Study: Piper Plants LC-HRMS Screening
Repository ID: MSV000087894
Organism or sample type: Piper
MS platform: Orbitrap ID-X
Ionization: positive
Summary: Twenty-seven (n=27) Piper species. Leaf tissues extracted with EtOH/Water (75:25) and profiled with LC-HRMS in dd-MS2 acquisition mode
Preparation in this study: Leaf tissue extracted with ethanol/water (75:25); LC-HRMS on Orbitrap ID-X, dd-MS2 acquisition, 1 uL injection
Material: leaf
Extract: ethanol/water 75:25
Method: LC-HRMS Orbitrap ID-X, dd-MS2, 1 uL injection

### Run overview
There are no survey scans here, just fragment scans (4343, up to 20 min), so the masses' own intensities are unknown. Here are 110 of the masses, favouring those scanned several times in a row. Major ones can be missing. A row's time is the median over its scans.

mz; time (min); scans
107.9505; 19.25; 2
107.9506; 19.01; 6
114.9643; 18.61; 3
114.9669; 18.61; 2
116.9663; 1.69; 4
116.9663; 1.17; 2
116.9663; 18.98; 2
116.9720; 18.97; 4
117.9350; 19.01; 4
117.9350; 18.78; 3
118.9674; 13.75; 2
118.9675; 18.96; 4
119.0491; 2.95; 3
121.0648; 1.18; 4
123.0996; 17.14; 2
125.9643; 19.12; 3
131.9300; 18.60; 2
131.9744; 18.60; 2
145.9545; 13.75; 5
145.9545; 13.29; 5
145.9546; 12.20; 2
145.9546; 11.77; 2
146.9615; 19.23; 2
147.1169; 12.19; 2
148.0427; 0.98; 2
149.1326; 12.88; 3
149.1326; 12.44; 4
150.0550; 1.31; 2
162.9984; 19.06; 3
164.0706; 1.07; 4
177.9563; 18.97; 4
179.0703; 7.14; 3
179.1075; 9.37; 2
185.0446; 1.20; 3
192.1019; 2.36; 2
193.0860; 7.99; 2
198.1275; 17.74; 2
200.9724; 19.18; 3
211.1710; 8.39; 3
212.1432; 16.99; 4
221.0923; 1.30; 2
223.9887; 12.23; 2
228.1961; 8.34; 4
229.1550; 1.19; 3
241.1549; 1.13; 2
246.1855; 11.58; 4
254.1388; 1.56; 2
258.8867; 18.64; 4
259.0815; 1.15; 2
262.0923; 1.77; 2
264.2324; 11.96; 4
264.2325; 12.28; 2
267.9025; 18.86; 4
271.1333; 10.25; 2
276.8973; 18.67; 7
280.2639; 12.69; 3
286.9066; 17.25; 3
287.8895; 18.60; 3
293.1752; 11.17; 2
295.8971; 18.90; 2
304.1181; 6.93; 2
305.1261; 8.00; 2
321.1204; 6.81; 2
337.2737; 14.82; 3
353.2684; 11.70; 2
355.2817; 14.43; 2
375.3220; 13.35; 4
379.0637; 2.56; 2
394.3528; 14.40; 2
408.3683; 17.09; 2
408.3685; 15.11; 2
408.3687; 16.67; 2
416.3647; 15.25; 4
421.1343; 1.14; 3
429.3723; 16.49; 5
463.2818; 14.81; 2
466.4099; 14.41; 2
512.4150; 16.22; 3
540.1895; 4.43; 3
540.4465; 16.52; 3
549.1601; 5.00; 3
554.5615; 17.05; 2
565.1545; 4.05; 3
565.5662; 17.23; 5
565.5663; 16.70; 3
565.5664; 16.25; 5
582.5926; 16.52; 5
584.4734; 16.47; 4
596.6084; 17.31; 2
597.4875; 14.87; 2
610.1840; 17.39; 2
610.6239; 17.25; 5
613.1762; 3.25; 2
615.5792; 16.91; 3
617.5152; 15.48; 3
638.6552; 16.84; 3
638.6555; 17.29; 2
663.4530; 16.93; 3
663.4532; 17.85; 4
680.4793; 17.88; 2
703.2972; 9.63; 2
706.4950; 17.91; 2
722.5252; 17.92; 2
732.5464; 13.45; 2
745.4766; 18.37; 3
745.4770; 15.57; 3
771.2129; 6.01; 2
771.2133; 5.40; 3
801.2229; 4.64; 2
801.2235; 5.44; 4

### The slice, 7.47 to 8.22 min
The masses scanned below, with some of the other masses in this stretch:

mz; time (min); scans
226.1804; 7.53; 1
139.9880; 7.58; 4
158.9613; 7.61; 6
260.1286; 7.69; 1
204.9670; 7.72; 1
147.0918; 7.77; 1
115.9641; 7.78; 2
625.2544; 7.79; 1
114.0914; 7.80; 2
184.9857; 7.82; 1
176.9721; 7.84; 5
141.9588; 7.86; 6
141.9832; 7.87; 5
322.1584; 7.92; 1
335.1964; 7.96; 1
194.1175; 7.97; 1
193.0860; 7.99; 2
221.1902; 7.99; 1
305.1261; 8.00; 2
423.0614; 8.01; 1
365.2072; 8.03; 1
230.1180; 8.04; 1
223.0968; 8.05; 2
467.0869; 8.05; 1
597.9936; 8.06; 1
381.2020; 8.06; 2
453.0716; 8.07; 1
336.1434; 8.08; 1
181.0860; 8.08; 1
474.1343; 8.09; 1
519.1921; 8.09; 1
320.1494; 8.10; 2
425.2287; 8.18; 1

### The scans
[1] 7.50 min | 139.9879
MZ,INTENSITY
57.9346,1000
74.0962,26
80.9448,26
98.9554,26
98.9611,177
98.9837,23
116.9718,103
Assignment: Likely inorganic or metal-containing ion.

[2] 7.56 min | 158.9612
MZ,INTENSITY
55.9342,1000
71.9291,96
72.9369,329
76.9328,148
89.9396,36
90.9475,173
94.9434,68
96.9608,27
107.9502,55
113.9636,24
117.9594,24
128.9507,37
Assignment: Likely inorganic or metal-containing ion.

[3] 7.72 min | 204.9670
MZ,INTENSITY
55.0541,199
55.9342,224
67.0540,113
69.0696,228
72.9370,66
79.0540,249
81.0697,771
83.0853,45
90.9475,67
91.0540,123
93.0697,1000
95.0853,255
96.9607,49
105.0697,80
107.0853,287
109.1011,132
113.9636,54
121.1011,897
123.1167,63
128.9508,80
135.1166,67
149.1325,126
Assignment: Likely inorganic or metal-containing ion. A better scan would help confirm this.

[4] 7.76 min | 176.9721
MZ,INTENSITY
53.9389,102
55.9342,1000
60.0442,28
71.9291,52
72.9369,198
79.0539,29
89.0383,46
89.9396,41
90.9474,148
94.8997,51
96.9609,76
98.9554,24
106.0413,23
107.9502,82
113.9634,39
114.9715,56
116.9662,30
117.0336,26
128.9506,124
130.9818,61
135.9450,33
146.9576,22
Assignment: Likely inorganic or metal-containing ion.

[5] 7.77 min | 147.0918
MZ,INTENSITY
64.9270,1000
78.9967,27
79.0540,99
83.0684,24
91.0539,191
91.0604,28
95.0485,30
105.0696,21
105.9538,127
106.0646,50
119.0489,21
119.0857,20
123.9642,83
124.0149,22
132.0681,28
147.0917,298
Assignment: Best ion formula, uncertain: C9H11N2+. The call may need more than this one scan. Some main peaks are unassigned, so the spectrum may be mixed.

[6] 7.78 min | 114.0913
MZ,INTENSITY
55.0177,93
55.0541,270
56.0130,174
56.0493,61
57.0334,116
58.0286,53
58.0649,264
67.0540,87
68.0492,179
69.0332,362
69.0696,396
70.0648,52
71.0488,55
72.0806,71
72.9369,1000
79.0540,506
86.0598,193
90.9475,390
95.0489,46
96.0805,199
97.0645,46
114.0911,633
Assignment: Ion C6H12NO+, likely [M+H]+ of C6H11NO; structure open.
Peaks:
- 55.0177 = C3H3O+
- 55.0541 = C4H7+
- 56.0130 = C2H2NO+
- 56.0493 = C3H6N+
- 57.0334 = C3H5O+
- 58.0286 = C2H4NO+
- 58.0649 = C3H8N+
- 67.0540 = C5H7+
- 68.0492 = C4H6N+
- 69.0332 = C4H5O+
- 69.0696 = C5H9+
- 70.0648 = C4H8N+
- 71.0488 = C4H7O+
- 72.0806 = C4H10N+
- 79.0540 = C6H7+
- 86.0598 = C4H8NO+
- 96.0805 = C6H10N+
- 97.0645 = C6H9O+
- 114.0911 = C6H12NO+ precursor
Chance of each structure:
- 0.12 Caprolactam, OC1=NCCCCC1 as [M+H]+
- 0.04 Aminocaproic acid, NCCCCCC(=O)O as [M+H-H2O]+
- 0.04 Leucine, CC(C)CC(N)C(=O)O as [M+H-H2O]+
- 0.03 3-iminohexan-2-one, CCCC(=N)C(C)=O as [M+H]+
- 0.77 not listed

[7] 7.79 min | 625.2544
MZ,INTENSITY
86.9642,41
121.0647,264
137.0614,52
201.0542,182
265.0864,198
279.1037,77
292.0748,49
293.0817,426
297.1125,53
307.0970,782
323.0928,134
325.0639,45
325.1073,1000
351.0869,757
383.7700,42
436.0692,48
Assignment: Likely Grossamide or its isomer, COc1cc(C2Oc3c(OC)cc(C=CC(=O)NCCc4ccc(O)cc4)cc3C2C(=O)NCCc2ccc(O)cc2)ccc1O or a close isomer (C36H36N2O8, [M+H]+). Class: 2-arylbenzofuran flavonoids.
Peaks:
- 121.0647 = C8H9O+
- 201.0542 = C12H9O3+
- 265.0864 = C17H13O3+
- 297.1125 = C18H17O4+
- 307.0970 = C19H15O4+
- 323.0928 = C22H13NO2+•
- 325.1073 = C19H17O5+
- 351.0869 = C20H15O6+
Chance of each structure for C36H36N2O8 [M+H]+:
- 0.35 Grossamide or its isomer, COc1cc(C2Oc3c(OC)cc(C=CC(=O)NCCc4ccc(O)cc4)cc3C2C(=O)NCCc2ccc(O)cc2)ccc1O
- 0.05 COc1cc(C=C(C(=O)NCCc2ccc(O)cc2)C(=Cc2ccc(O)c(OC)c2)C(=O)NCCc2ccc(O)cc2)ccc1O
- 0.03 COc1cc(O)cc(C2Oc3c(OC)cc(C=CC(=O)NCCc4ccc(O)cc4)cc3C2C(=O)NCCc2ccc(O)cc2)c1
- 0.57 not listed

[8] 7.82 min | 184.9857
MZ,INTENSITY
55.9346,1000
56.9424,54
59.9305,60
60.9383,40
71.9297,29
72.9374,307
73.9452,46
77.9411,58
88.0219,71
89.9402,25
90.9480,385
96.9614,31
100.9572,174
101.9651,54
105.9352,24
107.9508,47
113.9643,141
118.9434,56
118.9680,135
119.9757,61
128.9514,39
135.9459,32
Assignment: Likely inorganic or metal-containing ion.

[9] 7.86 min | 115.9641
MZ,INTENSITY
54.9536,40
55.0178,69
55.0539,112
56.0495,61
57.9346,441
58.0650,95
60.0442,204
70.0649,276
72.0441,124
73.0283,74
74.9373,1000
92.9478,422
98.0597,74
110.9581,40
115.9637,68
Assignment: Reads as nickel adduct ion (NiC2H4NO+).

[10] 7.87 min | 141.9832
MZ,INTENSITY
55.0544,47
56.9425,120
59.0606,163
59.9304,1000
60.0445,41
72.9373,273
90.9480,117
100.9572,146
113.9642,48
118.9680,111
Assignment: Likely inorganic or metal-containing ion.

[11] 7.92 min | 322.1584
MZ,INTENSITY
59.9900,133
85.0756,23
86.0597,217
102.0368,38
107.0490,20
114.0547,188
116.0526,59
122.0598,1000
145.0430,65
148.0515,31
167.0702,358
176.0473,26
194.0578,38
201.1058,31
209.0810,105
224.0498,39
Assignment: Tentatively CC(C)N1C(=O)N(c2ccc(O)cc2)CSC1=NC(C)(C)C or a related isomer (C16H23N3O2S, [M+H]+).
Peaks:
- 59.9900 = CH2NS+
- 86.0597 = C4H8NO+
- 114.0547 = C5H8NO2+
- 116.0526 = C5H10NS+
- 122.0598 = C7H8NO+
- 145.0430 = C5H9N2OS+
Chance of each structure for C16H23N3O2S [M+H]+:
- 0.13 CC(C)N1C(=O)N(c2ccc(O)cc2)CSC1=NC(C)(C)C
- 0.04 CC(C)N1C(=O)N(c2cccc(O)c2)CSC1=NC(C)(C)C (in silico)
- 0.83 not listed

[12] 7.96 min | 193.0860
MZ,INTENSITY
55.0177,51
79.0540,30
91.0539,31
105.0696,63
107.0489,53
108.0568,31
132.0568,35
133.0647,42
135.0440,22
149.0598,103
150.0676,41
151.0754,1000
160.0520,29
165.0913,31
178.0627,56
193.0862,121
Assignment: Ion formula C11H13O3+; adduct and structure open.
Peaks:
- 55.0177 = C3H3O+
- 105.0696 = C8H9+
- 107.0489 = C7H7O+
- 133.0647 = C9H9O+
- 149.0598 = C9H9O2+
- 151.0754 = C9H11O2+
- 193.0862 = C11H13O3+ precursor

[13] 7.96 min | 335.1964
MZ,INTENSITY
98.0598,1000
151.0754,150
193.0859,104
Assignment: Ion C18H27N2O4+, likely [M+H]+ of C18H26N2O4; structure open.
Peaks:
- 98.0598 = C5H8NO+
- 151.0754 = C9H11O2+
- 193.0859 = C11H13O3+

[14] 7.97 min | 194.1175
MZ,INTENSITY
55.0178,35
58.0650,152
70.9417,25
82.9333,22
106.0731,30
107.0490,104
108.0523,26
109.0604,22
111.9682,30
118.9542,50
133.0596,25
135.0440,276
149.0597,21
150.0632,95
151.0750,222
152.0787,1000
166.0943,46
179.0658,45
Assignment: Best ion formula, uncertain: C11H16NO2+. Some main peaks are unassigned, so the spectrum may be mixed.

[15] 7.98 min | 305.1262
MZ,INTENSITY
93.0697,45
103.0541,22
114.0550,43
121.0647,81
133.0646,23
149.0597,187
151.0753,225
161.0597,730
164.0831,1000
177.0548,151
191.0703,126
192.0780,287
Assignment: Formula candidates: C12H22N2O5P+, score 0.72. Top candidate: [M+H]+ of C12H21N2O5P. Under C12H22N2O5P+: fragments: 192.0780 C7H15NO3P+, 161.0597 C10H9O2+, 151.0753 C9H11O2+, 149.0597 C9H9O2+, 121.0647 C8H9O+, 114.0550 C5H8NO2+, 93.0697 C7H9+.

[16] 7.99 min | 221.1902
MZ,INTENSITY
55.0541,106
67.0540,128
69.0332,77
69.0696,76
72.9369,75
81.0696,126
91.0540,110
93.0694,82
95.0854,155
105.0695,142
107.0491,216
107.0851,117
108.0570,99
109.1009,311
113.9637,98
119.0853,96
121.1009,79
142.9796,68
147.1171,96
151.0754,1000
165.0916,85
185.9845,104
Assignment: Ion C15H25O+, likely [M+H]+ of C15H24O; structure open.
Peaks:
- 55.0541 = C4H7+
- 67.0540 = C5H7+
- 69.0332 = C4H5O+
- 69.0696 = C5H9+
- 81.0696 = C6H9+
- 91.0540 = C7H7+
- 93.0694 = C7H9+
- 95.0854 = C7H11+
- 105.0695 = C8H9+
- 107.0491 = C7H7O+
- 107.0851 = C8H11+
- 109.1009 = C8H13+
- 119.0853 = C9H11+
- 121.1009 = C9H13+
- 147.1171 = C11H15+
Chance of each structure for C15H24O [M+H]+:
- 0.15 b-Caryophyllene oxide, C=C1CCC2OC2(C)CCC2C1CC2(C)C
- 0.85 not listed

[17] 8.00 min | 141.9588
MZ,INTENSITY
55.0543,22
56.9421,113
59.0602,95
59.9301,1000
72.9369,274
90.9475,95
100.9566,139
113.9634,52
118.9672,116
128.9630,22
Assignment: Likely inorganic or metal-containing ion.

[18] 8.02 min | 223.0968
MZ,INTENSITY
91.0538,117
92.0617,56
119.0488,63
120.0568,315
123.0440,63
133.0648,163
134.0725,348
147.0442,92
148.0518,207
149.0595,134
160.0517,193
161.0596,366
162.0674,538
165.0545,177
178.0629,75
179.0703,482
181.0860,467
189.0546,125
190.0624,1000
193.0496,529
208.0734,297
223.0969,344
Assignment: Ion formula C12H15O4+; adduct and structure open. Class: Indanes.
Peaks:
- 91.0538 = C7H7+
- 119.0488 = C8H7O+
- 120.0568 = C8H8O+•
- 123.0440 = C7H7O2+
- 133.0648 = C9H9O+
- 134.0725 = C9H10O+•
- 147.0442 = C9H7O2+
- 148.0518 = C9H8O2+•
- 149.0595 = C9H9O2+
- 160.0517 = C10H8O2+•
- 161.0596 = C10H9O2+
- 162.0674 = C10H10O2+•
- 165.0545 = C9H9O3+
- 179.0703 = C10H11O3+
- 181.0860 = C10H13O3+
- 189.0546 = C11H9O3+
- 190.0624 = C11H10O3+•
- 193.0496 = C10H9O4+
- 208.0734 = C11H12O4+•
- 223.0969 = C12H15O4+ precursor

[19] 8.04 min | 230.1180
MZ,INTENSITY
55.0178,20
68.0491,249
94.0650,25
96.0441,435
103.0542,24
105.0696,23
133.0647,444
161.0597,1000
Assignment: Level 3: related to the [M+H]+ ion of Piperlotine A, COc1ccc(C=CC(=O)N2CCCC2)cc1, with -H2 (-2.0157 Da). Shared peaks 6, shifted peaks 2. So [M+H]+ of C14H15NO2. Likely change: two fewer hydrogens (one more ring or double bond). The link is tentative.
Peaks:
- 55.0178 = C3H3O+
- 68.0491 = C4H6N+
- 96.0441 = C5H6NO+
- 103.0542 = C8H7+
- 105.0696 = C8H9+
- 133.0647 = C9H9O+
- 161.0597 = C10H9O2+

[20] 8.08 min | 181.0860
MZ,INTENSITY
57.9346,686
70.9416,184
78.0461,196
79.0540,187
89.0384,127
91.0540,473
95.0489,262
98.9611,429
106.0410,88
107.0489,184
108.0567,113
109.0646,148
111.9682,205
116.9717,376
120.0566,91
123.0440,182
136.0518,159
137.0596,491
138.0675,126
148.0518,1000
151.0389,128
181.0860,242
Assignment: Ion formula C10H13O3+; adduct and structure open. Possibly formed in the source.
Peaks:
- 78.0461 = C6H6+•
- 79.0540 = C6H7+
- 89.0384 = C7H5+
- 91.0540 = C7H7+
- 95.0489 = C6H7O+
- 107.0489 = C7H7O+
- 108.0567 = C7H8O+•
- 109.0646 = C7H9O+
- 123.0440 = C7H7O2+
- 136.0518 = C8H8O2+•
- 137.0596 = C8H9O2+
- 138.0675 = C8H10O2+•
- 148.0518 = C9H8O2+•
- 151.0389 = C8H7O3+
- 181.0860 = C10H13O3+ precursor

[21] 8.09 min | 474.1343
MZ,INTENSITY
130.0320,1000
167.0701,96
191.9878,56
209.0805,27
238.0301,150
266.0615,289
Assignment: Formula candidates: C25H25NNaO5S+, score 0.15. Fragments with one fitting formula: 167.0701 C9H11O3+.

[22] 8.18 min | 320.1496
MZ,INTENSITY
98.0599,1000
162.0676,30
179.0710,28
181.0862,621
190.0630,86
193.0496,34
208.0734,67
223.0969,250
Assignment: Ion C17H22NO5+, likely [M+H]+ of C17H21NO5; structure open. Class: Phenol ethers.
Peaks:
- 98.0599 = C5H8NO+
- 181.0862 = C10H13O3+
- 223.0969 = C12H15O4+
Chance of each structure for C17H21NO5 [M+H]+:
- 0.22 Dihydropiplartine, COc1cc(CCC(=O)N2CCC=CC2=O)cc(OC)c1OC
- 0.08 COc1cc(CCC(=O)N2C=CC(=O)CC2)cc(OC)c1OC
- 0.70 not listed

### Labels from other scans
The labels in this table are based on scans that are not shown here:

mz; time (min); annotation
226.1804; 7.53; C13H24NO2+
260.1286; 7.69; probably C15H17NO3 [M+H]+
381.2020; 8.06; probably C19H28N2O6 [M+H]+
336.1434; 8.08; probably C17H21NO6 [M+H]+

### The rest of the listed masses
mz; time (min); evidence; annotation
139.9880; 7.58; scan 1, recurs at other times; probably an inorganic or metal-containing ion (perhaps background, or a peak's tail)
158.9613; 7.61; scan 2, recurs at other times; probably an inorganic or metal-containing ion (perhaps background, or a peak's tail)
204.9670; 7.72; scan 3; probably an inorganic or metal-containing ion
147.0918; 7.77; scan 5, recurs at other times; tentatively C9H11N2+ (the spectrum may be mixed) (perhaps background, or a peak's tail)
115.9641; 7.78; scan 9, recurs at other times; probably a nickel adduct ion (perhaps background, or a peak's tail)
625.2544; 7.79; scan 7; likely Grossamide or its isomer, C36H36N2O8 [M+H]+
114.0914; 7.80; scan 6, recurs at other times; probably C6H11NO [M+H]+ (perhaps background, or a peak's tail)
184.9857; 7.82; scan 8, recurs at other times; probably an inorganic or metal-containing ion (perhaps background, or a peak's tail)
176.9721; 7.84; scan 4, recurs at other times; probably an inorganic or metal-containing ion (perhaps background, or a peak's tail)
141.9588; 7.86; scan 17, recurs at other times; probably an inorganic or metal-containing ion (perhaps background, or a peak's tail)
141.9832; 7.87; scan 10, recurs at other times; probably an inorganic or metal-containing ion (perhaps background, or a peak's tail)
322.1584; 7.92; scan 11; tentatively CC(C)N1C(=O)N(c2ccc(O)cc2)CSC1=NC(C)(C)C or an isomer, C16H23N3O2S [M+H]+
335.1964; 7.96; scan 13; probably C18H26N2O4 [M+H]+
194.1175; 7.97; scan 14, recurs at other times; tentatively C11H16NO2+ (the spectrum may be mixed) (perhaps background, or a peak's tail)
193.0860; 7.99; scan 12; C11H13O3+
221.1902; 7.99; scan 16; probably C15H24O [M+H]+
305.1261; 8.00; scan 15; unknown
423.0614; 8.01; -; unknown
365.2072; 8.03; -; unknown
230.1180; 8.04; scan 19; probably C14H15NO2 [M+H]+
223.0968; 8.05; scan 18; C12H15O4+
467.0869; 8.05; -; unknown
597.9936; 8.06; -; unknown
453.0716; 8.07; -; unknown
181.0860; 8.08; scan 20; C10H13O3+
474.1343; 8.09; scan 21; unknown
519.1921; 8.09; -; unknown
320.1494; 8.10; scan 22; probably C17H21NO5 [M+H]+
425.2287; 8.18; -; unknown